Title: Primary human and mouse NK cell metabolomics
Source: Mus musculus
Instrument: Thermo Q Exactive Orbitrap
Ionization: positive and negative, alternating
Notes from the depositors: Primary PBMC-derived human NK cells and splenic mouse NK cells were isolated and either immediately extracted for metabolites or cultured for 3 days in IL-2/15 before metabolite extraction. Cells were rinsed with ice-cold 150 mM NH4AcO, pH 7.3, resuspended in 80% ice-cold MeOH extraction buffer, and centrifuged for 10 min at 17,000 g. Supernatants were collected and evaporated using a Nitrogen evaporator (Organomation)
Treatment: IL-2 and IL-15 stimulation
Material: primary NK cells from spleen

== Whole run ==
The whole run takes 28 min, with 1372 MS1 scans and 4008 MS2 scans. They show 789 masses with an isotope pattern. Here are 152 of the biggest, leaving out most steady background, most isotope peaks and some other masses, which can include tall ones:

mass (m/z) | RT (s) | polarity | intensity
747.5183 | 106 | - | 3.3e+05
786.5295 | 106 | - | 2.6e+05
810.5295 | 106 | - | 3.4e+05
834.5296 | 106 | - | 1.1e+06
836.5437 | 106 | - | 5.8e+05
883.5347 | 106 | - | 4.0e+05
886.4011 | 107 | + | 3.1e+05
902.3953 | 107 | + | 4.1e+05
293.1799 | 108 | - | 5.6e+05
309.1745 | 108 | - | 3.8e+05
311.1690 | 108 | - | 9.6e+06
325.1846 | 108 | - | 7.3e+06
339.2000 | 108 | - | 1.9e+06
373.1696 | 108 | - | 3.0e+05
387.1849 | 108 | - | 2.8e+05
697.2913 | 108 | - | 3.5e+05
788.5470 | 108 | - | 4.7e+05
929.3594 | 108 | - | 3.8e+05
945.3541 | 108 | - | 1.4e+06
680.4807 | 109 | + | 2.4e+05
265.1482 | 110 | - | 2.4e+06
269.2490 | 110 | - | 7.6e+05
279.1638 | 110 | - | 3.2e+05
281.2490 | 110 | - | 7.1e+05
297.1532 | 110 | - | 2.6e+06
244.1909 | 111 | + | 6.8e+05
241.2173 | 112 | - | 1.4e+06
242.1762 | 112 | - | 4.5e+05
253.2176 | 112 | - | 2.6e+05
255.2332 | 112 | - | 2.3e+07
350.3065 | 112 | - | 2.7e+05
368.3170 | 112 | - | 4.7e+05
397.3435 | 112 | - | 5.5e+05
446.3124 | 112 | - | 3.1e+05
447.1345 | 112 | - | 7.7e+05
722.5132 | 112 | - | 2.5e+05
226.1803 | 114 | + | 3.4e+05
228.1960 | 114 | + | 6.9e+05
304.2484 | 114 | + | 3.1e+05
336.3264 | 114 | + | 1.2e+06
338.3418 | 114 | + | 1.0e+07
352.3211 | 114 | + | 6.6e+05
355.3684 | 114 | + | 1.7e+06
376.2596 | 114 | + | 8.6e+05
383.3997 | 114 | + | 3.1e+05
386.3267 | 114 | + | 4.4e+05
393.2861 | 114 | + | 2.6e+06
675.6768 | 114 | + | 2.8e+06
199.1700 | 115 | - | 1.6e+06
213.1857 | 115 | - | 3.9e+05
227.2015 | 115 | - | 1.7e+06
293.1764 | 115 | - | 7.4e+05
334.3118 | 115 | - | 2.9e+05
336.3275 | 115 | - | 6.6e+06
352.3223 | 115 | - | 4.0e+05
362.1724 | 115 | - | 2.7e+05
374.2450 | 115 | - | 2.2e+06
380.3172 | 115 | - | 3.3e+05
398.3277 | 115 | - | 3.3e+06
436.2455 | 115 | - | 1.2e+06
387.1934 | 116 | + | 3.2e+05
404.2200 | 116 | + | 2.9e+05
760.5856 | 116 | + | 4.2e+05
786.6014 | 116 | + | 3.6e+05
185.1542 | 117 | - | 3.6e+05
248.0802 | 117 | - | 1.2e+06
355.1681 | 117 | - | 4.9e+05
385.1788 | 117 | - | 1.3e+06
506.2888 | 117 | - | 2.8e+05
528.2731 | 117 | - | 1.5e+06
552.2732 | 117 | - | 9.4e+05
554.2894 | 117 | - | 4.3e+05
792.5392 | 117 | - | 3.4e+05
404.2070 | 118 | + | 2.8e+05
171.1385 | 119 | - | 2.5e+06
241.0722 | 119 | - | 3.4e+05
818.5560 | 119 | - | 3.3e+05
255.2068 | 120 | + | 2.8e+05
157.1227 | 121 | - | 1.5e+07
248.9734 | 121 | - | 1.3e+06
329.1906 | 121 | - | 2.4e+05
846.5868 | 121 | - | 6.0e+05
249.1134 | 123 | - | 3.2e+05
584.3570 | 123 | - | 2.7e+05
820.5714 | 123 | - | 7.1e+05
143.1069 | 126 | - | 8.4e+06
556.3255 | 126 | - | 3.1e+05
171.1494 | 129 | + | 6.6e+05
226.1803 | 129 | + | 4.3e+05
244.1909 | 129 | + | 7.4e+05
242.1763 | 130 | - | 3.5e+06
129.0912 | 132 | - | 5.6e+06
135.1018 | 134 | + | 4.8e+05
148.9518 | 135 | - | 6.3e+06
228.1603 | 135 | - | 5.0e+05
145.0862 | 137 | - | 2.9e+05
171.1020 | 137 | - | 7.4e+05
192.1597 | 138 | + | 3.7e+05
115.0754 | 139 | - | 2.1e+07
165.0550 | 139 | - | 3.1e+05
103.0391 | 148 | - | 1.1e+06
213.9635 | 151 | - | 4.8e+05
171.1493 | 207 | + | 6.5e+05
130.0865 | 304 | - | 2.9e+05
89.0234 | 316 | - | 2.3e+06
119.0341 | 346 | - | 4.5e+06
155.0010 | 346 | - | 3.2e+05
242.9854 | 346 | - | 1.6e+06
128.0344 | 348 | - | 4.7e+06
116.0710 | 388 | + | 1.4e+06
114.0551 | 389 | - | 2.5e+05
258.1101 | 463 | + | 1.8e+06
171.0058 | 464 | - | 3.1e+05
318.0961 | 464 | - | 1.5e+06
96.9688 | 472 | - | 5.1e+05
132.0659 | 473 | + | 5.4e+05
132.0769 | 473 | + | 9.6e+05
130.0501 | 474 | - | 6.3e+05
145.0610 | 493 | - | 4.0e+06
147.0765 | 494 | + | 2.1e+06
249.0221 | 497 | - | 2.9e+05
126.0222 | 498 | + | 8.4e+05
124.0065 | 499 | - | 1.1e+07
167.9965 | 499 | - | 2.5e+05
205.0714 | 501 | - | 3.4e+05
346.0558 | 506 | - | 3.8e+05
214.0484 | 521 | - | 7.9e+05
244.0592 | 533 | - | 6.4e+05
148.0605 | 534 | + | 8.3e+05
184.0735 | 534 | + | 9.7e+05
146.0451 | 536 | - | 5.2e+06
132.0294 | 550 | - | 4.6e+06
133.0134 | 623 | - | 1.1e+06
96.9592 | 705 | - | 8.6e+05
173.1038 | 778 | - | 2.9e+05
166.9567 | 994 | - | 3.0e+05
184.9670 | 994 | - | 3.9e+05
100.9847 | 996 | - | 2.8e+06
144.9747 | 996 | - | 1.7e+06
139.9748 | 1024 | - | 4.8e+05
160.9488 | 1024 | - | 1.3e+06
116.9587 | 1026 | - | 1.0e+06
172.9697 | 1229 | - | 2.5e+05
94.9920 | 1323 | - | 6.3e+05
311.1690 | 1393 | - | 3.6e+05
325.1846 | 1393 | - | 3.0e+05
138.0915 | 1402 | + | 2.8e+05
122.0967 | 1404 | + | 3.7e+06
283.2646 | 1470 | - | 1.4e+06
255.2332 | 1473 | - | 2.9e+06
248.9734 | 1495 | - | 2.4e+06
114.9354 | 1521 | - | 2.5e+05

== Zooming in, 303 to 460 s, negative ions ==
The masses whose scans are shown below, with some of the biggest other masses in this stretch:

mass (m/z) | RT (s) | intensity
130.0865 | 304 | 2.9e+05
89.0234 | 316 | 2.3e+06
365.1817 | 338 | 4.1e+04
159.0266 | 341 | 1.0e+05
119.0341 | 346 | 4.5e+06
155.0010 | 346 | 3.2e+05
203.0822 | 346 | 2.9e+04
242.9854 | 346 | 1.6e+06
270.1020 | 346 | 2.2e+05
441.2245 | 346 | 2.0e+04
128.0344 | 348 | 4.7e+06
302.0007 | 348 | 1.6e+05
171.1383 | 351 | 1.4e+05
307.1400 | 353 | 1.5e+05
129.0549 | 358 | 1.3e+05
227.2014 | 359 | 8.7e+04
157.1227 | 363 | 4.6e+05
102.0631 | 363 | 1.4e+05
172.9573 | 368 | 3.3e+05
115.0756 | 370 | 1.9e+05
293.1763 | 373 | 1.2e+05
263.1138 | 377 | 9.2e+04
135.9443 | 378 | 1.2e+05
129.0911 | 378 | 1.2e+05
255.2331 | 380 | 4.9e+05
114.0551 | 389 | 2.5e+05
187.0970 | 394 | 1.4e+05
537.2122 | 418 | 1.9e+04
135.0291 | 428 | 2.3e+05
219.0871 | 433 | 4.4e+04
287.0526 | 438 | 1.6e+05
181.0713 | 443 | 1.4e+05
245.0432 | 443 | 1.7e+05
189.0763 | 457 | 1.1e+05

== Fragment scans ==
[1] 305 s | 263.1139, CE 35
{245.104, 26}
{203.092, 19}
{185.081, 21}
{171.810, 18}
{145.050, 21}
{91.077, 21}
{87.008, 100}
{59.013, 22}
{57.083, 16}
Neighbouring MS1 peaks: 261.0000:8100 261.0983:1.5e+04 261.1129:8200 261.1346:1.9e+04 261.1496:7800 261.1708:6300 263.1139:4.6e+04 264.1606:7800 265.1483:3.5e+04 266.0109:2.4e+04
Tentative composition C11H19O7-. (p = 0.78).
Peak formulas, by exact mass: 59.013: C2H3O2- | 87.008: C3H3O3- | 91.077: C4H11O2- | 145.050: C6H9O4- | 185.081: C9H13O4- (C2H6O3 lost) | 203.092: C9H15O5- (C2H4O2 lost) | 245.104: C11H17O6- (H2O lost)

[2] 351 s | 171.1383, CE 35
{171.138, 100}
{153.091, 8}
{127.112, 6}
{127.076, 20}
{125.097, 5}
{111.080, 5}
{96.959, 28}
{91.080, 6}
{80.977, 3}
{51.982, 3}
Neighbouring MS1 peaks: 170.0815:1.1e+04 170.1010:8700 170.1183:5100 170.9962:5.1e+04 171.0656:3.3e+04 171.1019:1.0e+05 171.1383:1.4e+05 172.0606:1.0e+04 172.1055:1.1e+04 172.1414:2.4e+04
Tentative composition C10H19O2-. The spectrum may be mixed.

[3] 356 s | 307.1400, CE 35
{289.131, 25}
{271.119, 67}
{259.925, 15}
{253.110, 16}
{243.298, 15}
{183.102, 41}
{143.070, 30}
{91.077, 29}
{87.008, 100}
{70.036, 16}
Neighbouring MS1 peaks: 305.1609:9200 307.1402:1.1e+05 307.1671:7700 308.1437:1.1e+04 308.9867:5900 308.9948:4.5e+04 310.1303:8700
Formula only (level 4): ion C13H23O8-; adduct uncertain.
Peak formulas, by exact mass: 87.008: C3H3O3- | 91.077: C4H11O2- | 143.070: C7H11O3- | 183.102: C10H15O3- | 253.110: C13H17O5- (3 H2O lost) | 271.119: C13H19O6- (2 H2O lost) | 289.131: C13H21O7- (H2O lost)

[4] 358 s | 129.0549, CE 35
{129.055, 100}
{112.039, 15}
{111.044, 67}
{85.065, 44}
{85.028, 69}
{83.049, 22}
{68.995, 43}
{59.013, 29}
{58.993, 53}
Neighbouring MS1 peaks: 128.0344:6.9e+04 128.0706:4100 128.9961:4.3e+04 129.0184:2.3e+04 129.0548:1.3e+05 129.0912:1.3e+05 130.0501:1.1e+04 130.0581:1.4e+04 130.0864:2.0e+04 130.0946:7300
Tentative composition C6H9O3-. (p = 0.77) The spectrum may be mixed.
Peak formulas, by exact mass: 59.013: C2H3O2- (C4H6O lost) | 83.049: C5H7O- (CH2O2 lost) | 85.028: C4H5O2- (C2H4O lost) | 85.065: C5H9O- (CO2 lost) | 111.044: C6H7O2- (H2O lost) | 129.055: C6H9O3- precursor

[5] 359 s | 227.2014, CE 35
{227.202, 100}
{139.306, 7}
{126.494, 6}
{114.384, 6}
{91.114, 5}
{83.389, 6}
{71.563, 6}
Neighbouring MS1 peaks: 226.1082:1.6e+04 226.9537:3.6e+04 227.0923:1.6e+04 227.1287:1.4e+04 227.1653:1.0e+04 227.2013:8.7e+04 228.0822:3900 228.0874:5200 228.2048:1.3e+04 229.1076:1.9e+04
Tentative composition C14H27O2-. A better scan would help confirm this.

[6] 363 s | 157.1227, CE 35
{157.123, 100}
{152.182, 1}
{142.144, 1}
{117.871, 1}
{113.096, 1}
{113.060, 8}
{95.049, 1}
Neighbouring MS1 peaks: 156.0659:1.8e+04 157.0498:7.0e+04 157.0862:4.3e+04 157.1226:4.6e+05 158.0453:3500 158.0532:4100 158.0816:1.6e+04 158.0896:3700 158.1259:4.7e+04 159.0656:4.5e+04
Ranked ion formulas (unconfirmed): C9H17O2-, score 0.61. Top candidate: [M-H]- of C9H18O2. If C9H17O2-: fragments: 113.096 C7H13O-, 113.060 C6H9O2-, 95.049 C6H7O-.

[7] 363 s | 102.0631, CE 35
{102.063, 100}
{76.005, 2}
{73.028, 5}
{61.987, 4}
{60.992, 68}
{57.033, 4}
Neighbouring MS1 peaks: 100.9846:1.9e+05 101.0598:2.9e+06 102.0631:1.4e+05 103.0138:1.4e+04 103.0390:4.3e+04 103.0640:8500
Unknown.

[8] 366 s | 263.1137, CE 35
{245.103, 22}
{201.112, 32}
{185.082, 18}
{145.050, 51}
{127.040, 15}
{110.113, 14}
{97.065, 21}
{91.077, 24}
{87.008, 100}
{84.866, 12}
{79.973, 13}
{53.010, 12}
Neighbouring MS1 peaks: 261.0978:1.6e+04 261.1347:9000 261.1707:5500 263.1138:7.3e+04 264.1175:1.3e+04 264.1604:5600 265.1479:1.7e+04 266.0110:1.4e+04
Tentative composition C11H19O7-. (p = 0.78).
Peak formulas, by exact mass: 87.008: C3H3O3- | 91.077: C4H11O2- | 97.065: C6H9O- | 127.040: C6H7O3- | 145.050: C6H9O4- | 185.082: C9H13O4- (C2H6O3 lost) | 245.103: C11H17O6- (H2O lost)

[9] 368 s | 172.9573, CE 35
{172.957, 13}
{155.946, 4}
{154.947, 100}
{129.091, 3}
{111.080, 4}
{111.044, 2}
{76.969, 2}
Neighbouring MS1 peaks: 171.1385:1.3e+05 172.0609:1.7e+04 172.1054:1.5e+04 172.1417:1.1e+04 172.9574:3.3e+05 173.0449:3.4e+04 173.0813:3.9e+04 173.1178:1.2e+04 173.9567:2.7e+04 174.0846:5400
Precursor loses H2O to 154.947. Ranked ion formulas (unconfirmed): C7H3Cl2O-, score 0.83. Top candidate: [M-H]- of C7H4Cl2O.

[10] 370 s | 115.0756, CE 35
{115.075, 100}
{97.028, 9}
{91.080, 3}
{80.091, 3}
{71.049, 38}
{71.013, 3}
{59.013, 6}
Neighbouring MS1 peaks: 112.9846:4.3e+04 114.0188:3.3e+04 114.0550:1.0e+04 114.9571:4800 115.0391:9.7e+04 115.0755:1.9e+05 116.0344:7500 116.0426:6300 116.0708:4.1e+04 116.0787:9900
Precursor loses C4H8 to 59.013. Ranked ion formulas (unconfirmed): C6H11O2-, score 0.63. Top candidate: [M-H]- of C6H12O2. If C6H11O2-: assigned product ions: 71.049 C4H7O-, 71.013 C3H3O2-, 59.013 C2H3O2-.

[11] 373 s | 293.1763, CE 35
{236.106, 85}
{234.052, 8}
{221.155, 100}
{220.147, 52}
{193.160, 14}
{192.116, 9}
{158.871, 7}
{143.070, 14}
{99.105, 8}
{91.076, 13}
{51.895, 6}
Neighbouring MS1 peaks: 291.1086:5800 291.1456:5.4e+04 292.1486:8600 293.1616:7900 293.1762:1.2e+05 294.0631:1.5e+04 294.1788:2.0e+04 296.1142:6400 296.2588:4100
[M-H]- of C17H26O4; a weak lead is CC(C)(C)C1=CC(O)(CCC(=O)O)C=C(C(C)(C)C)C1=O or something close to it. (p = 0.50).
Peak formulas, by exact mass: 91.076: C4H11O2- | 143.070: C7H11O3- | 193.160: C13H21O- | 221.155: C14H21O2- (C3H4O2 lost)
Structure candidates for C17H26O4 [M-H]-, most likely first: CC(C)(C)C1=CC(O)(CCC(=O)O)C=C(C(C)(C)C)C1=O, p=0.33 | 2-(3,5-ditert-butyl-4-hydroxyphenoxy)propanoic acid, CC(Oc1cc(C(C)(C)C)c(O)c(C(C)(C)C)c1)C(=O)O, p=0.10 | something else, p=0.57

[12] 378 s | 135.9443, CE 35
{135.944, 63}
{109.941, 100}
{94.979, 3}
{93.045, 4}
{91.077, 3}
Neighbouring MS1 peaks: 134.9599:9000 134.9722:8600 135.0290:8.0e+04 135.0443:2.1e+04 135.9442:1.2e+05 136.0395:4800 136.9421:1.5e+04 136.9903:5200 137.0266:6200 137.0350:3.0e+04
Reads as inorganic or metal-containing ion. (p = 0.65)

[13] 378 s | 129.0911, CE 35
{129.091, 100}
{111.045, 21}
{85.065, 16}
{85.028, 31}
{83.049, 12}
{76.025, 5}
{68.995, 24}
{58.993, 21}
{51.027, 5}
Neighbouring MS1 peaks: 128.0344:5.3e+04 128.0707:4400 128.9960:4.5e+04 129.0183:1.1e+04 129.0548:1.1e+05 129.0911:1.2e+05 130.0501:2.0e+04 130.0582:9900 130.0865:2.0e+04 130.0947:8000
Ion C7H13O2-, likely [M-H]- of C7H14O2; structure open. The spectrum may be mixed.

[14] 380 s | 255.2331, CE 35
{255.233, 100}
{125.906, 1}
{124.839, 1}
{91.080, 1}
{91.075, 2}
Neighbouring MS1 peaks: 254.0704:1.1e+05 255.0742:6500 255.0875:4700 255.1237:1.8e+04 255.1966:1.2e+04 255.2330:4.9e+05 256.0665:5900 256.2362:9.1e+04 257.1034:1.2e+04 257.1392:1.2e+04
Tentative composition C16H31O2-.

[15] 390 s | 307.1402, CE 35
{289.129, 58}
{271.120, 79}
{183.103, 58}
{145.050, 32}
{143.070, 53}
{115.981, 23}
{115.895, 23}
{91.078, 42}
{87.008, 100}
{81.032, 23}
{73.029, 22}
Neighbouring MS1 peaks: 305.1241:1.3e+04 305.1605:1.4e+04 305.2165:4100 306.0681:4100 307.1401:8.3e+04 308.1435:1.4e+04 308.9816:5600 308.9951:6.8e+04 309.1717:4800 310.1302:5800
Precursor loses H2O to 289.129, 2 H2O to 271.120. Ranked ion formulas (unconfirmed): C13H23O8-, score 0.84; C14H19N4O4-, score 0.13. If C13H23O8-: assigned ions: 289.129 C13H21O7-, 271.120 C13H19O6-, 183.103 C10H15O3-, 145.050 C6H9O4-, 143.070 C7H11O3-, 91.078 C4H11O2-, 87.008 C3H3O3-, 73.029 C3H5O2-.

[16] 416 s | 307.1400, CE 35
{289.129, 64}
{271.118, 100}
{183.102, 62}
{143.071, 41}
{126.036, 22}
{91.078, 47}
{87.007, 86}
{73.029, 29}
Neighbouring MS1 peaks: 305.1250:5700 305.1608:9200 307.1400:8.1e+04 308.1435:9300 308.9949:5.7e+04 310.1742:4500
Precursor loses H2O to 289.129, 2 H2O to 271.118. Ranked ion formulas (unconfirmed): C13H23O8-, score 0.86; C14H19N4O4-, score 0.12. If C13H23O8-: assigned ions: 289.129 C13H21O7-, 271.118 C13H19O6-, 183.102 C10H15O3-, 143.071 C7H11O3-, 91.078 C4H11O2-, 87.007 C3H3O3-, 73.029 C3H5O2-.

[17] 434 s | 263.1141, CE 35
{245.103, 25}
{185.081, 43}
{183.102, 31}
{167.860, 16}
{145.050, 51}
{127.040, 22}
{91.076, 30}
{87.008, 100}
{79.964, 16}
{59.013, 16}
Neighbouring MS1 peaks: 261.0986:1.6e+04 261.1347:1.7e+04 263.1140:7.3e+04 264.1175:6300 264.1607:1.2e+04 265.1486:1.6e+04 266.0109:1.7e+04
Tentative composition C11H19O7-. (p = 0.78).
Peak formulas, by exact mass: 59.013: C2H3O2- | 87.008: C3H3O3- | 91.076: C4H11O2- | 127.040: C6H7O3- | 145.050: C6H9O4- | 183.102: C10H15O3- (CH4O4 lost) | 185.081: C9H13O4- (C2H6O3 lost) | 245.103: C11H17O6- (H2O lost)

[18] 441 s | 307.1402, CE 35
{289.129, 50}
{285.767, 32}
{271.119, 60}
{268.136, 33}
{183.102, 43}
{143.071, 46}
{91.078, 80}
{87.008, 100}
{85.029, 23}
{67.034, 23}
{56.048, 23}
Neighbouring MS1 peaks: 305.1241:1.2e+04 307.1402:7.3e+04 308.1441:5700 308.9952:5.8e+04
Best formula C13H24O8 as [M-H]-; not identified further.
Peak formulas, by exact mass: 85.029: C4H5O2- | 87.008: C3H3O3- | 91.078: C4H11O2- | 143.071: C7H11O3- | 183.102: C10H15O3- | 271.119: C13H19O6- (2 H2O lost) | 289.129: C13H21O7- (H2O lost)

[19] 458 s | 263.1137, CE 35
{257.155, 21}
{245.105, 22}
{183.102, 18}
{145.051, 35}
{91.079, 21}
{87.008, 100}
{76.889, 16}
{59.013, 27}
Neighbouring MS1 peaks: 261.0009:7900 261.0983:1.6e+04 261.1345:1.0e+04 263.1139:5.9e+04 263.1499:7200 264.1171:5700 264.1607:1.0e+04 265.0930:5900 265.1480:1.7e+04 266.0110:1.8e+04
Tentative composition C11H19O7-. (p = 0.78).
Peak formulas, by exact mass: 59.013: C2H3O2- | 87.008: C3H3O3- | 91.079: C4H11O2- | 145.051: C6H9O4- | 183.102: C10H15O3- (CH4O4 lost) | 245.105: C11H17O6- (H2O lost)

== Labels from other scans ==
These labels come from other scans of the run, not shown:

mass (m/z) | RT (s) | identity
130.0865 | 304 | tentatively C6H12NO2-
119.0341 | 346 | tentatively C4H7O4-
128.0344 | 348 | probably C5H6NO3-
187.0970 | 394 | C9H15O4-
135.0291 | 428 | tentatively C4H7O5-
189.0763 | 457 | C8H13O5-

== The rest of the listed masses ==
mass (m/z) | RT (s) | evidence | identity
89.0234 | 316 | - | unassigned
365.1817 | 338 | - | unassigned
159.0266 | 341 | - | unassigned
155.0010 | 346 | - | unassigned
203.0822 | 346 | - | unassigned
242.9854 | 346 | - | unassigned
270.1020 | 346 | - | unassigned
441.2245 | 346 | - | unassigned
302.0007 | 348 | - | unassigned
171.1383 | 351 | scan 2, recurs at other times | tentatively C10H19O2- (the spectrum may be mixed) (perhaps background, or a peak's tail)
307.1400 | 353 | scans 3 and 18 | probably C13H24O8 [M-H]-
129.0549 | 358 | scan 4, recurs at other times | tentatively C6H9O3- (the spectrum may be mixed) (perhaps background, or a peak's tail)
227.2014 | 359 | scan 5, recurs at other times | tentatively C14H27O2- (perhaps background, or a peak's tail)
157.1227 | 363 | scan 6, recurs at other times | unassigned (perhaps background, or a peak's tail)
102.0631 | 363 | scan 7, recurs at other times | unassigned (perhaps background, or a peak's tail)
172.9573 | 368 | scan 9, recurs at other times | unassigned (perhaps background, or a peak's tail)
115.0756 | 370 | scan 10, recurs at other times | unassigned (perhaps background, or a peak's tail)
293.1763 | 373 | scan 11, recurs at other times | tentatively CC(C)(C)C1=CC(O)(CCC(=O)O)C=C(C(C)(C)C)C1=O or an isomer, C17H26O4 [M-H]-, usually a lab contaminant (perhaps background, or a peak's tail)
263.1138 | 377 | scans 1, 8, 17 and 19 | tentatively C11H19O7-
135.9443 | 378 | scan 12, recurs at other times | probably an inorganic or metal-containing ion (perhaps background, or a peak's tail)
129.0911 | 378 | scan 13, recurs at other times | probably C7H14O2 [M-H]- (the spectrum may be mixed) (perhaps background, or a peak's tail)
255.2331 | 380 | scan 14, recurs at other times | tentatively C16H31O2- (perhaps background, or a peak's tail)
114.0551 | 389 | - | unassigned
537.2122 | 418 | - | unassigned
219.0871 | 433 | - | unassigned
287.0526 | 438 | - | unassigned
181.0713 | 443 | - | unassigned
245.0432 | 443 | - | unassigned